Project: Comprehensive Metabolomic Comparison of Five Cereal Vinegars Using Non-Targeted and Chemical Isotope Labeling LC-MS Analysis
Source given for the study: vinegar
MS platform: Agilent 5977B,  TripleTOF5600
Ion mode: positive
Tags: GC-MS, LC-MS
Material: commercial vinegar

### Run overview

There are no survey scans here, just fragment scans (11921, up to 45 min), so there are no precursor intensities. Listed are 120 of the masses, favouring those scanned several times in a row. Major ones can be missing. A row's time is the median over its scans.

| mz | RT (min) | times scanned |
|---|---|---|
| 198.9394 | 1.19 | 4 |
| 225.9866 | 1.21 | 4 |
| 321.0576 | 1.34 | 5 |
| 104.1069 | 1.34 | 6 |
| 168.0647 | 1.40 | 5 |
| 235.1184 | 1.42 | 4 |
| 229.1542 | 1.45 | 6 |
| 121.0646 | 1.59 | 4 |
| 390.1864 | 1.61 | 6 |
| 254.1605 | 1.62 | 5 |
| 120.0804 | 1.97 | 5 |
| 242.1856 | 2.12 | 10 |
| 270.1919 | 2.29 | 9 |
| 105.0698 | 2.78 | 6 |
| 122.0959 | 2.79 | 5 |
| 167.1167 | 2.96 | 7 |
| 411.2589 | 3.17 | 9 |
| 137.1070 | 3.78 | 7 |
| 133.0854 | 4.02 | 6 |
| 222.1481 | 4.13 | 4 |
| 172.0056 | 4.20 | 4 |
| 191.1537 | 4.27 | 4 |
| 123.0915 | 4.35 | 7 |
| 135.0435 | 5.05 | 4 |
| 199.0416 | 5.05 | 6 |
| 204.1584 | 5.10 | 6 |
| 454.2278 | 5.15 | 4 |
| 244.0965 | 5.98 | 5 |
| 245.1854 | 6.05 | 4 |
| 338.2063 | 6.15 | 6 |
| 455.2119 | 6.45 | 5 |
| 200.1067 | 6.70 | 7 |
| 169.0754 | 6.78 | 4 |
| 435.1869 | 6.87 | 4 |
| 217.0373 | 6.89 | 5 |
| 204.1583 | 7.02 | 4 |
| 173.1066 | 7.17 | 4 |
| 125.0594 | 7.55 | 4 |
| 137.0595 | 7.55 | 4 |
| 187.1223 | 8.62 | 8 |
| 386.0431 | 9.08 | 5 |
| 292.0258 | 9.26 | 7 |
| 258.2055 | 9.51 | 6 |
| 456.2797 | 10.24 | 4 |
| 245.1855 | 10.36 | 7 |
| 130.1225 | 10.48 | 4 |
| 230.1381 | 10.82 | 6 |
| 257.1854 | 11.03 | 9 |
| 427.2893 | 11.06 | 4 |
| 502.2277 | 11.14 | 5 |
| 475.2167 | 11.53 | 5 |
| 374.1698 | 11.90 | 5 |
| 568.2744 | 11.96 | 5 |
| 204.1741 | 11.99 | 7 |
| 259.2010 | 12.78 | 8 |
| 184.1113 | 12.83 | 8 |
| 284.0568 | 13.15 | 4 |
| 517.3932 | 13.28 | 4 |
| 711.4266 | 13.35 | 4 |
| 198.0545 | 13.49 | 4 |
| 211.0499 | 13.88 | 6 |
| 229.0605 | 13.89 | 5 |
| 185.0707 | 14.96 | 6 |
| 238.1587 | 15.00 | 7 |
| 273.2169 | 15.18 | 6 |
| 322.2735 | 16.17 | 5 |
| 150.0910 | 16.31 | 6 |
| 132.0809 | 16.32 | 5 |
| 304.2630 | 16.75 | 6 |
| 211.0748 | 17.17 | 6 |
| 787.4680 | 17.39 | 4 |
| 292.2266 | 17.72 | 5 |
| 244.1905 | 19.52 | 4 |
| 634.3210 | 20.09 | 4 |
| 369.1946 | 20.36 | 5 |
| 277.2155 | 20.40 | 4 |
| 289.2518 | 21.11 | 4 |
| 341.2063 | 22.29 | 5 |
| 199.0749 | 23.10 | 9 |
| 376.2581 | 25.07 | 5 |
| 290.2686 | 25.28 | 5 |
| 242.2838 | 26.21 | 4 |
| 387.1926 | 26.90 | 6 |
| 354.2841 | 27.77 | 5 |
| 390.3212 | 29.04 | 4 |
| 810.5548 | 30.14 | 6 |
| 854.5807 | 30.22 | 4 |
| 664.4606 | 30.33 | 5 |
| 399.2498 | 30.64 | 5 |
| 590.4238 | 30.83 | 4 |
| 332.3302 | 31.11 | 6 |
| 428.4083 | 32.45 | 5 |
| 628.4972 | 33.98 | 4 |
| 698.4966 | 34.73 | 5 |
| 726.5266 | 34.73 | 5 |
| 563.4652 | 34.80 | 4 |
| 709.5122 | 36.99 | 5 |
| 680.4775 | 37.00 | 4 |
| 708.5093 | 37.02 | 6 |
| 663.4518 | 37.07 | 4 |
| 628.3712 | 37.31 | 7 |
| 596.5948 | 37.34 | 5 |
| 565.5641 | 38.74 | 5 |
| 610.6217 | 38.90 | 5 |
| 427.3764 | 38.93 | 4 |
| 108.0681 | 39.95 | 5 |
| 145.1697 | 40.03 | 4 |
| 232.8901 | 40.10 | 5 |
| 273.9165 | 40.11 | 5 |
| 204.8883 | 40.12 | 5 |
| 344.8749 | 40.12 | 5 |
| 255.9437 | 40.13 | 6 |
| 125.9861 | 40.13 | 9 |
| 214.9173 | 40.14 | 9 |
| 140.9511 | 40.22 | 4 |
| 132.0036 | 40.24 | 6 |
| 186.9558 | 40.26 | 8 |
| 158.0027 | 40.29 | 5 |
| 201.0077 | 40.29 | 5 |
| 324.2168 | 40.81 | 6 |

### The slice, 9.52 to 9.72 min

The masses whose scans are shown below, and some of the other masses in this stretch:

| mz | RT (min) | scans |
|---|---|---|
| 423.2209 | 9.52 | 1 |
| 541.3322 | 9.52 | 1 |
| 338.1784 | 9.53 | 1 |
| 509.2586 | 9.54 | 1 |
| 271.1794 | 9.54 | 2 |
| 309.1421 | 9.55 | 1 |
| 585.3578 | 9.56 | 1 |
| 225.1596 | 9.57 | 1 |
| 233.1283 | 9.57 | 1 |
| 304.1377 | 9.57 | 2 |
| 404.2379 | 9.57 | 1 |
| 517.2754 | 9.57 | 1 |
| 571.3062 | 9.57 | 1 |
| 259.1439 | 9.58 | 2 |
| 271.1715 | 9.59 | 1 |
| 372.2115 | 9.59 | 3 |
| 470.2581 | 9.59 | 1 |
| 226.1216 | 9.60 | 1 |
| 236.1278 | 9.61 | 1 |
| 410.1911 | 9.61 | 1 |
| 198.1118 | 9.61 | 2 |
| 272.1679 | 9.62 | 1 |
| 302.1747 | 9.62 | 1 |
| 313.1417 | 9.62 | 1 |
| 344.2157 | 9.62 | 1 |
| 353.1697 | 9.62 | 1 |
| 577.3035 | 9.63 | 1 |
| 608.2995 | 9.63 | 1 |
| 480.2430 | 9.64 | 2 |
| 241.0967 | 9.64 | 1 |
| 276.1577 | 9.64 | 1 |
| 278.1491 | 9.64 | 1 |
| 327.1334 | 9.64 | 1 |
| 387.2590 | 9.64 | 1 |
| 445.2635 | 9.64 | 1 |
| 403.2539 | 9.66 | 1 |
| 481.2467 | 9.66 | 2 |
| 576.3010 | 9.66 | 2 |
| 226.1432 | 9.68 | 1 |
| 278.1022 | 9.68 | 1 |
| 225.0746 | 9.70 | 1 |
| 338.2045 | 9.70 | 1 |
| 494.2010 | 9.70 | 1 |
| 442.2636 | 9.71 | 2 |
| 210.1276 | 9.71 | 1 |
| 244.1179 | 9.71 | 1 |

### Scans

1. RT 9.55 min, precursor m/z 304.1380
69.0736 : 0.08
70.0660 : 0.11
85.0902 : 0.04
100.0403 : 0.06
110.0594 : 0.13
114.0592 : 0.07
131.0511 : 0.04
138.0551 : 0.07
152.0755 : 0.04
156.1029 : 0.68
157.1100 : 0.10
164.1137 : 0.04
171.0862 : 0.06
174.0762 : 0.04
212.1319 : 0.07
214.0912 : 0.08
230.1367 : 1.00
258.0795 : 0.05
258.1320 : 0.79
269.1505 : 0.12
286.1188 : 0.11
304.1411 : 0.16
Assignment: Likely formula C13H21NO7 ([M+H]+, ion C13H22NO7+).
Fragment ions: 304.1411 precursor | 258.1320 C12H20NO5+ | 214.0912 C6H16NO7+ | 174.0762 C7H12NO4+ | 156.1029 C8H14NO2+ | 138.0551 C7H8NO2+ | 110.0594 C6H8NO+ | 100.0403 C4H6NO2+ | 70.0660 C4H8N+

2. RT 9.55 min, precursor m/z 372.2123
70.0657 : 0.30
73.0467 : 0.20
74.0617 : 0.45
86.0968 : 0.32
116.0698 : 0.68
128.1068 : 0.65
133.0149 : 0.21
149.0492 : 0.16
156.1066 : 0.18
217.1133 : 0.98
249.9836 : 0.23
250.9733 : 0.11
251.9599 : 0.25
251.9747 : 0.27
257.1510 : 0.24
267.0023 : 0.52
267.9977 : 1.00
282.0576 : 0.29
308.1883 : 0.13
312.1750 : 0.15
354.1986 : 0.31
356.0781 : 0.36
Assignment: Ion formula probably C17H30N3O6+. Some main peaks are unassigned, so the spectrum may be mixed.

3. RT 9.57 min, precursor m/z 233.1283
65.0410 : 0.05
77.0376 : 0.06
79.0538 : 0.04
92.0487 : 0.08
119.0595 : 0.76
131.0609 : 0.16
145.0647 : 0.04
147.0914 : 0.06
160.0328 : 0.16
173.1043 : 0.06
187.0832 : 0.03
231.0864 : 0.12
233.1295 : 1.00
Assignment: Likely formula C13H16N2O2 ([M+H]+, ion C13H17N2O2+).
Fragment ions: 233.1295 precursor | 147.0914 C9H11N2+ | 145.0647 C10H9O+ | 131.0609 C8H7N2+ | 119.0595 C7H7N2+ | 92.0487 C6H6N+ | 79.0538 C6H7+ | 77.0376 C6H5+
Candidates for C13H16N2O2 [M+H]+, with the chance of each: Mofebutazone, CCCCC1C(=O)NN(c2ccccc2)C1=O, p=22% | other, p=78%

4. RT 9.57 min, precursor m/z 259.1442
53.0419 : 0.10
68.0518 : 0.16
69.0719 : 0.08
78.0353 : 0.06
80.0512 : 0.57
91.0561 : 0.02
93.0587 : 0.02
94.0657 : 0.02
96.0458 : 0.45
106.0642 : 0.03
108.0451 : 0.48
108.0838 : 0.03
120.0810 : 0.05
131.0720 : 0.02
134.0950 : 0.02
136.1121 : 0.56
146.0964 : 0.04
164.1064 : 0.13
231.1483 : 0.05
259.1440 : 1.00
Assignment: Low-mass fragments fit 146.0964 C10H12N+, 136.1121 C9H14N+, 120.0810 C8H10N+, 108.0451 C6H6NO+.

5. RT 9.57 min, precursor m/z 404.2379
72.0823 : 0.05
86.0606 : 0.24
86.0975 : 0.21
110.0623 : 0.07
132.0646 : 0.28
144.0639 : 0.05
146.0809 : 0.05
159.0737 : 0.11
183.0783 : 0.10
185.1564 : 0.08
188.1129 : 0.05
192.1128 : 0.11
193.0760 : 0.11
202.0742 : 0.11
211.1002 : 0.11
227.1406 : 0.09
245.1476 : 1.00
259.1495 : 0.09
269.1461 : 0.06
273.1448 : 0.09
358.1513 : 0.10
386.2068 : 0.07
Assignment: Low-mass fragments fit 132.0646 C5H10NO3+, 86.0975 C5H12N+, 86.0606 C4H8NO+. Possible markers: 86.0975 (leucine or isoleucine immonium).

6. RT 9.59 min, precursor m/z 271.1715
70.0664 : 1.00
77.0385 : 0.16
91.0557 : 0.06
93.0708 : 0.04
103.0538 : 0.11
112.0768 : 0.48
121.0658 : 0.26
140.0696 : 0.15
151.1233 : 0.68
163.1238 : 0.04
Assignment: Low-mass fragments fit 121.0658 C8H9O+.

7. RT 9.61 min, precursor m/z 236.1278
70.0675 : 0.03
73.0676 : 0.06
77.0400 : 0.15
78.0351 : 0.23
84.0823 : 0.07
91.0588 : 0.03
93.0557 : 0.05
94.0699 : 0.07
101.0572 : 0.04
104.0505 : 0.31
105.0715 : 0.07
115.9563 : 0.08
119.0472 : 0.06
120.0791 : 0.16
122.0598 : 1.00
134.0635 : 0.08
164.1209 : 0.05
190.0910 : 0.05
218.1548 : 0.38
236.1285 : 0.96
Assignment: Ion formula probably C13H18NO3+.
Fragment ions: 236.1285 precursor | 122.0598 C7H8NO+ | 104.0505 C7H6N+ | 93.0557 C3H9O3+

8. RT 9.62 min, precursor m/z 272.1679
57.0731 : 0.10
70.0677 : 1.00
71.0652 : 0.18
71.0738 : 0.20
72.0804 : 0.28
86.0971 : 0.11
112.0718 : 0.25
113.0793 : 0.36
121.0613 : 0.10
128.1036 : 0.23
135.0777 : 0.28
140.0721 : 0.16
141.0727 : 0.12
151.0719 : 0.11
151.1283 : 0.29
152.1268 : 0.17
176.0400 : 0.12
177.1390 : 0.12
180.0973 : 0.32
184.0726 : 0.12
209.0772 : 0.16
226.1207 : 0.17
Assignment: Low-mass fragments fit 86.0971 C5H12N+, 72.0804 C4H10N+.

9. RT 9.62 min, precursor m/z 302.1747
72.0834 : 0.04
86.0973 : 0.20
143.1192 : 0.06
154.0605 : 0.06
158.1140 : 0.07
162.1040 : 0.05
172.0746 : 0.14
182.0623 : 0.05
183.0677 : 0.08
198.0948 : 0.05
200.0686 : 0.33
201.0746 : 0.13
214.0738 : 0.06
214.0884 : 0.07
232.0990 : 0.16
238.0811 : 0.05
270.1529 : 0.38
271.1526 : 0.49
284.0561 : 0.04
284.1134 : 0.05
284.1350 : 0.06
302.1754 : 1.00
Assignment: Ion formula probably C18H24NO3+. The call may need more than this one scan.

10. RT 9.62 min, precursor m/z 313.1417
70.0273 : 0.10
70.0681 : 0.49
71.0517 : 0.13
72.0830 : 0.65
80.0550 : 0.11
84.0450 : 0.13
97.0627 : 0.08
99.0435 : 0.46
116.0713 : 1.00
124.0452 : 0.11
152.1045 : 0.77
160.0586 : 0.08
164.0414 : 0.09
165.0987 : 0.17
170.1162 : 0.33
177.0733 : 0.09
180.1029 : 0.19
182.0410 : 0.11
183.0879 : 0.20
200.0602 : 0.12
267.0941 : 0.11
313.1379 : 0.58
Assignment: Low-mass fragments fit 116.0713 C5H10NO2+, 84.0450 C4H6NO+.

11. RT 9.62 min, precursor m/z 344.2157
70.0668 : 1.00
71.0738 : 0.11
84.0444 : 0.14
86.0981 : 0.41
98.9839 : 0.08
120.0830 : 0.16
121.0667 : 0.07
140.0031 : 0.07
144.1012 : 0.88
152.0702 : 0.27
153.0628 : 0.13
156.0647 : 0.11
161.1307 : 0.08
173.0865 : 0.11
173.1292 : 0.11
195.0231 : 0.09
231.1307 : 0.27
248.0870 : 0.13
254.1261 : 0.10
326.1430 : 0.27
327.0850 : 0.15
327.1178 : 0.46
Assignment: Low-mass fragments fit 84.0444 C4H6NO+.

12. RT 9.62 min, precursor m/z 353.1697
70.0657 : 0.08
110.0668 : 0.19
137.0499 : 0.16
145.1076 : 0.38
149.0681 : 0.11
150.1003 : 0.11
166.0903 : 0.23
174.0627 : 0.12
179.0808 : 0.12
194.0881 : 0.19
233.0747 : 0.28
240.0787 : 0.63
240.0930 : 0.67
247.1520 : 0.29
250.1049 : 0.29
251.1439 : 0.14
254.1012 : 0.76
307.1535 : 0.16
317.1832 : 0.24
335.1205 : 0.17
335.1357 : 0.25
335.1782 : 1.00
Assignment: Low-mass fragments fit 145.1076 C5H13N4O+, 70.0657 C4H8N+.

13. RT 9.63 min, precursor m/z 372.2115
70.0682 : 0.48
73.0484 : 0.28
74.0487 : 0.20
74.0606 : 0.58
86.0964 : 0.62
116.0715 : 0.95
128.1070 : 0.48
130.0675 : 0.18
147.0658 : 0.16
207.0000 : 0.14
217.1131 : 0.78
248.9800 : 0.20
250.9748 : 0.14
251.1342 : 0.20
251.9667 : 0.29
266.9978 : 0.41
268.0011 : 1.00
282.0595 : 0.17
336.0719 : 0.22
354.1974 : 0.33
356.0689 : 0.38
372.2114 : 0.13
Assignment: Likely formula C17H29N3O6 ([M+H]+, ion C17H30N3O6+).

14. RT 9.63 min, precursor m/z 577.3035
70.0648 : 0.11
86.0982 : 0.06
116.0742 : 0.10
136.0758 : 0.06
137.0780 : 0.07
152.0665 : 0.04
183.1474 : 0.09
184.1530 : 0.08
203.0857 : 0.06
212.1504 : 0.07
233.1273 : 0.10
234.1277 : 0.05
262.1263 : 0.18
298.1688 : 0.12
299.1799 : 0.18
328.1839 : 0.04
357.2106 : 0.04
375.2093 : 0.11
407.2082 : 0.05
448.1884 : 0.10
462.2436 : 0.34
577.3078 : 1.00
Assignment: Likely formula C28H41N5O8 ([M+H]+, ion C28H42N5O8+). The selected precursor is its M+1 isotope peak.

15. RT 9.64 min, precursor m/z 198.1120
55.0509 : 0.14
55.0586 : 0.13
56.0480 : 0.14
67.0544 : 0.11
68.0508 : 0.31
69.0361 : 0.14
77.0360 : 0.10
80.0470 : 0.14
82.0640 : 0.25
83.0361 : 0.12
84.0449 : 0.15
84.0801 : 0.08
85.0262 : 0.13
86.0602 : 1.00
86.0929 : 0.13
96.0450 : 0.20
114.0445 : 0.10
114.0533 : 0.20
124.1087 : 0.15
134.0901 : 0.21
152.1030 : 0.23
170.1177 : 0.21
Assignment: Ion formula probably C10H16NO3+. The call may need more than this one scan.

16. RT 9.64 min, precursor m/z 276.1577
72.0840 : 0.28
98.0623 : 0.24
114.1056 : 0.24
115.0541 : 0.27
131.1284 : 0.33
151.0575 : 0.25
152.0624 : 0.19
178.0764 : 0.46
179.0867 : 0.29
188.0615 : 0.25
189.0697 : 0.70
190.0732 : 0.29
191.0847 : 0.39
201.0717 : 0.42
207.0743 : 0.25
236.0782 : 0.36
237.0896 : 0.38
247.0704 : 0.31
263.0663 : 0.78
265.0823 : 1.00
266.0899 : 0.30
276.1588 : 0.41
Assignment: Precursor loses C6H10O5 to 114.1056. Low-mass fragments fit 131.1284 C5H15N4+, 115.0541 C9H7+.

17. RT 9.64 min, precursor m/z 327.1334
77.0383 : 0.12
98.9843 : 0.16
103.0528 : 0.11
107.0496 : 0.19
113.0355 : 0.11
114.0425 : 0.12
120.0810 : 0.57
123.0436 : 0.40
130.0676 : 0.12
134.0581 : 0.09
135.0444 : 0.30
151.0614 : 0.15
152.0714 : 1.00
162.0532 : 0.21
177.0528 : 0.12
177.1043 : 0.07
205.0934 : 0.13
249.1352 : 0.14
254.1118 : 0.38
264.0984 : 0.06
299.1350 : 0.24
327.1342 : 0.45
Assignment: [M+H]+ of C18H18N2O4; a weak lead is O=C1NC(Cc2ccc(O)c(O)c2)C(=O)NC1Cc1ccccc1 or something close to it.
Fragment ions: 327.1342 precursor | 152.0714 C8H10NO2+ | 135.0444 C8H7O2+ | 123.0436 C7H7O2+ | 120.0810 C8H10N+ | 113.0355 C4H5N2O2+ | 107.0496 C7H7O+ | 77.0383 C6H5+
Candidates for C18H18N2O4 [M+H]+, with the chance of each: O=C1NC(Cc2ccc(O)c(O)c2)C(=O)NC1Cc1ccccc1, p=11% | other, p=89%

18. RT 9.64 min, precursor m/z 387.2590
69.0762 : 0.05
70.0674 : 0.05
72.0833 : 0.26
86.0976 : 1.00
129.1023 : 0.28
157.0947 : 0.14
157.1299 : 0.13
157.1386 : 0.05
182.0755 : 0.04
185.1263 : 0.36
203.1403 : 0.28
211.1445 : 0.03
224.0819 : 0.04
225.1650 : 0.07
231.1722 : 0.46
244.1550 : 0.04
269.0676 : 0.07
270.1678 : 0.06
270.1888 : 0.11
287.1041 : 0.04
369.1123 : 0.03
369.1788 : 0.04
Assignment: Likely formula C18H34N4O5 ([M+H]+, ion C18H35N4O5+).
Fragment ions: 244.1550 C12H22NO4+ | 203.1403 C9H19N2O3+ | 129.1023 C6H13N2O+ | 86.0976 C5H12N+

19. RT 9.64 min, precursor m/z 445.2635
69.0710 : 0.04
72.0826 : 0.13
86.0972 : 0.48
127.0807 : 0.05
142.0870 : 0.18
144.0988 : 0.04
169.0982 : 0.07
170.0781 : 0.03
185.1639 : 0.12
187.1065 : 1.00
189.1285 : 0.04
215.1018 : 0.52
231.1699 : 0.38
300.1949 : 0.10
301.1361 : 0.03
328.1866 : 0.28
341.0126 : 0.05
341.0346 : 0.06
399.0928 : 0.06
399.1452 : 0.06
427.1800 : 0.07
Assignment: Likely formula C20H36N4O7 ([M+H]+, ion C20H37N4O7+).
Fragment ions: 328.1866 C15H26N3O5+ | 300.1949 C19H26NO2+ | 231.1699 C11H23N2O3+ | 215.1018 C9H15N2O4+ | 189.1285 C13H17O+ | 185.1639 C10H21N2O+ | 169.0982 C8H13N2O2+ | 142.0870 C7H12NO2+ | 86.0972 C5H12N+ | 69.0710 C5H9+

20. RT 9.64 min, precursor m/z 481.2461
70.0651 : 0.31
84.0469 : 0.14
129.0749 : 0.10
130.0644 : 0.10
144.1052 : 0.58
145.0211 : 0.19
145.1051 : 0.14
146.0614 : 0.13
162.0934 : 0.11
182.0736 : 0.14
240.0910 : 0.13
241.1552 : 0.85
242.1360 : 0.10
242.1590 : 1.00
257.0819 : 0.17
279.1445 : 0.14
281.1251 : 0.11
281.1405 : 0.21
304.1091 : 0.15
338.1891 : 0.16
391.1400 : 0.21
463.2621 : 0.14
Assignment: Ion formula probably C22H34N5O7+. The selected precursor is its M+1 isotope peak.

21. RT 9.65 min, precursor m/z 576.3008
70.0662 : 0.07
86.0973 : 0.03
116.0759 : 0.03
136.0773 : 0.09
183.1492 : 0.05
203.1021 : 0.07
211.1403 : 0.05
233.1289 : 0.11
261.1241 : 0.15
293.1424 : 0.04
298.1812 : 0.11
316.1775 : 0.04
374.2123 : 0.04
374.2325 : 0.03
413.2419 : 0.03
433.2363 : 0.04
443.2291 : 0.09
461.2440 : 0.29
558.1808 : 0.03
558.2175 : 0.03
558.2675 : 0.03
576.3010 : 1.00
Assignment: Likely formula C28H41N5O8 ([M+H]+, ion C28H42N5O8+). Class: Polypeptides.
Fragment ions: 576.3010 precursor | 443.2291 C23H31N4O5+ | 374.2325 C22H32NO4+ | 374.2123 C25H28NO2+ | 298.1812 C19H24NO2+ | 293.1424 C19H19NO2+• | 261.1241 C14H17N2O3+ | 233.1289 C13H17N2O2+ | 211.1403 C6H19N4O4+ | 203.1021 C8H15N2O4+ | 183.1492 C10H19N2O+ | 86.0973 C5H12N+ | 70.0662 C4H8N+

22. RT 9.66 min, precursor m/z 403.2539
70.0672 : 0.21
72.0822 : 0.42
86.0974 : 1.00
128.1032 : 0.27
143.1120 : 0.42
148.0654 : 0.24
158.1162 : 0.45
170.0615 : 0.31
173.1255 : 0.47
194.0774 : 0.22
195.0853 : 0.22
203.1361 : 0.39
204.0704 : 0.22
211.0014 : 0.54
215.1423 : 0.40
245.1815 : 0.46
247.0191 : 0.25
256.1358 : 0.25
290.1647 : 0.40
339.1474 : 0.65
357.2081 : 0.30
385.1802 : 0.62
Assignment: Low-mass fragments fit 86.0974 C5H12N+. Possible markers: 86.0974 (leucine or isoleucine immonium).

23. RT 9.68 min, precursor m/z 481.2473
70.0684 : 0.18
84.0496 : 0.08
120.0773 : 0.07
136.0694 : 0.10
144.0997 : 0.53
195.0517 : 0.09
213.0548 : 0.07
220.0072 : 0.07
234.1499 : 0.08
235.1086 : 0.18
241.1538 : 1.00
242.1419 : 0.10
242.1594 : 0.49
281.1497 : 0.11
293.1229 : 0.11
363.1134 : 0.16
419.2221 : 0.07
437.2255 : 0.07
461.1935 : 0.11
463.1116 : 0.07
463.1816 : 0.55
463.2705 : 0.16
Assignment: Likely formula C22H33N5O7 ([M+H]+, ion C22H34N5O7+). The selected precursor is its M+1 isotope peak.

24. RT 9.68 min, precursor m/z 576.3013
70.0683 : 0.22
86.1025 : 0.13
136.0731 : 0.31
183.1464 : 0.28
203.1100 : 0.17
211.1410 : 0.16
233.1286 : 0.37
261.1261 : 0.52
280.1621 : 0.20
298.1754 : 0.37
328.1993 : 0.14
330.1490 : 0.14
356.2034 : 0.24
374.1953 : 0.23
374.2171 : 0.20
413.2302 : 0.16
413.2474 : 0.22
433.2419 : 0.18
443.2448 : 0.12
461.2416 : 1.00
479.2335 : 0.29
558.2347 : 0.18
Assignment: Likely formula C28H41N5O8 ([M+H]+, ion C28H42N5O8+). Class: Polypeptides. A better scan would help confirm this.
Fragment ions: 461.2416 C23H33N4O6+ | 374.1953 C21H28NO5+ | 328.1993 C14H26N5O4+ | 298.1754 C14H24N3O4+ | 280.1621 C9H22N5O5+ | 233.1286 C13H17N2O2+ | 211.1410 C6H19N4O4+

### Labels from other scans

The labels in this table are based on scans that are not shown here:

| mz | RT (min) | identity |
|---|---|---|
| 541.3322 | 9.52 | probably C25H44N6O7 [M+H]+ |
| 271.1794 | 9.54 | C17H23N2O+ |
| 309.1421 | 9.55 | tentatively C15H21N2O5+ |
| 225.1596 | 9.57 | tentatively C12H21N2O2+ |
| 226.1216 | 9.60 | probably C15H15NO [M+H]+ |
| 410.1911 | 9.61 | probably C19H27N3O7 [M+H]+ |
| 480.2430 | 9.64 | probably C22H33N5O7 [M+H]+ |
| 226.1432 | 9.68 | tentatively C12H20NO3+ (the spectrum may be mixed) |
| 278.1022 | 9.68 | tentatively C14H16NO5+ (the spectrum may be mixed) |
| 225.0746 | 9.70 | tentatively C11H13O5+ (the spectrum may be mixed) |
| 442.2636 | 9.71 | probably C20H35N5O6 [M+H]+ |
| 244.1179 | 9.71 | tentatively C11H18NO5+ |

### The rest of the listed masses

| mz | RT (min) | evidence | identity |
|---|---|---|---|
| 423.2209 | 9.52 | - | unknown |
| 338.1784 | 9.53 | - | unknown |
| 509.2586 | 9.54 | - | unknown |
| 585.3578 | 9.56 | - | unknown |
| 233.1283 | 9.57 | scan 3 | probably C13H16N2O2 [M+H]+ |
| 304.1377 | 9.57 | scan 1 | probably C13H21NO7 [M+H]+ |
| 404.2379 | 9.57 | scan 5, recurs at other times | unknown (perhaps background, or a peak's tail) |
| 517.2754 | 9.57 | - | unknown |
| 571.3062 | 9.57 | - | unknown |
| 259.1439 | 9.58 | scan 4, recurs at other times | unknown (perhaps background, or a peak's tail) |
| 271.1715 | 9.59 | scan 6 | unknown |
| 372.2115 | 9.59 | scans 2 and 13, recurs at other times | probably C17H29N3O6 [M+H]+ (perhaps background, or a peak's tail) |
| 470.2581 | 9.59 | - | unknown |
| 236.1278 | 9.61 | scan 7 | tentatively C13H18NO3+ |
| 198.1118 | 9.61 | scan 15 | tentatively C10H16NO3+ |
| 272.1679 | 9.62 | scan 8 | unknown |
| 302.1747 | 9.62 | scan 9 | tentatively C18H24NO3+ |
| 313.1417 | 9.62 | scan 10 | unknown |
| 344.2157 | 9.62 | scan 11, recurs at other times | unknown (perhaps background, or a peak's tail) |
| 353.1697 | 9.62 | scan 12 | unknown |
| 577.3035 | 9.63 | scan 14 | perhaps an isotope peak of C28H42N5O8+ |
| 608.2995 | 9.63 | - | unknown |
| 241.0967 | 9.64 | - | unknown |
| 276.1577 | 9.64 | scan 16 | unknown |
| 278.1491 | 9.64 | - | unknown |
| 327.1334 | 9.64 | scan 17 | tentatively O=C1NC(Cc2ccc(O)c(O)c2)C(=O)NC1Cc1ccccc1 or an isomer, C18H18N2O4 [M+H]+ |
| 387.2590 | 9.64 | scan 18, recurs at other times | probably C18H34N4O5 [M+H]+ (perhaps background, or a peak's tail) |
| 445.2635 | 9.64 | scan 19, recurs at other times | probably C20H36N4O7 [M+H]+ (perhaps background, or a peak's tail) |
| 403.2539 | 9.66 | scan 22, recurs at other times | unknown (perhaps background, or a peak's tail) |
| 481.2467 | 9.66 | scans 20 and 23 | perhaps an isotope peak of C22H34N5O7+ |
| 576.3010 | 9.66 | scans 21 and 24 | probably C28H41N5O8 [M+H]+ |
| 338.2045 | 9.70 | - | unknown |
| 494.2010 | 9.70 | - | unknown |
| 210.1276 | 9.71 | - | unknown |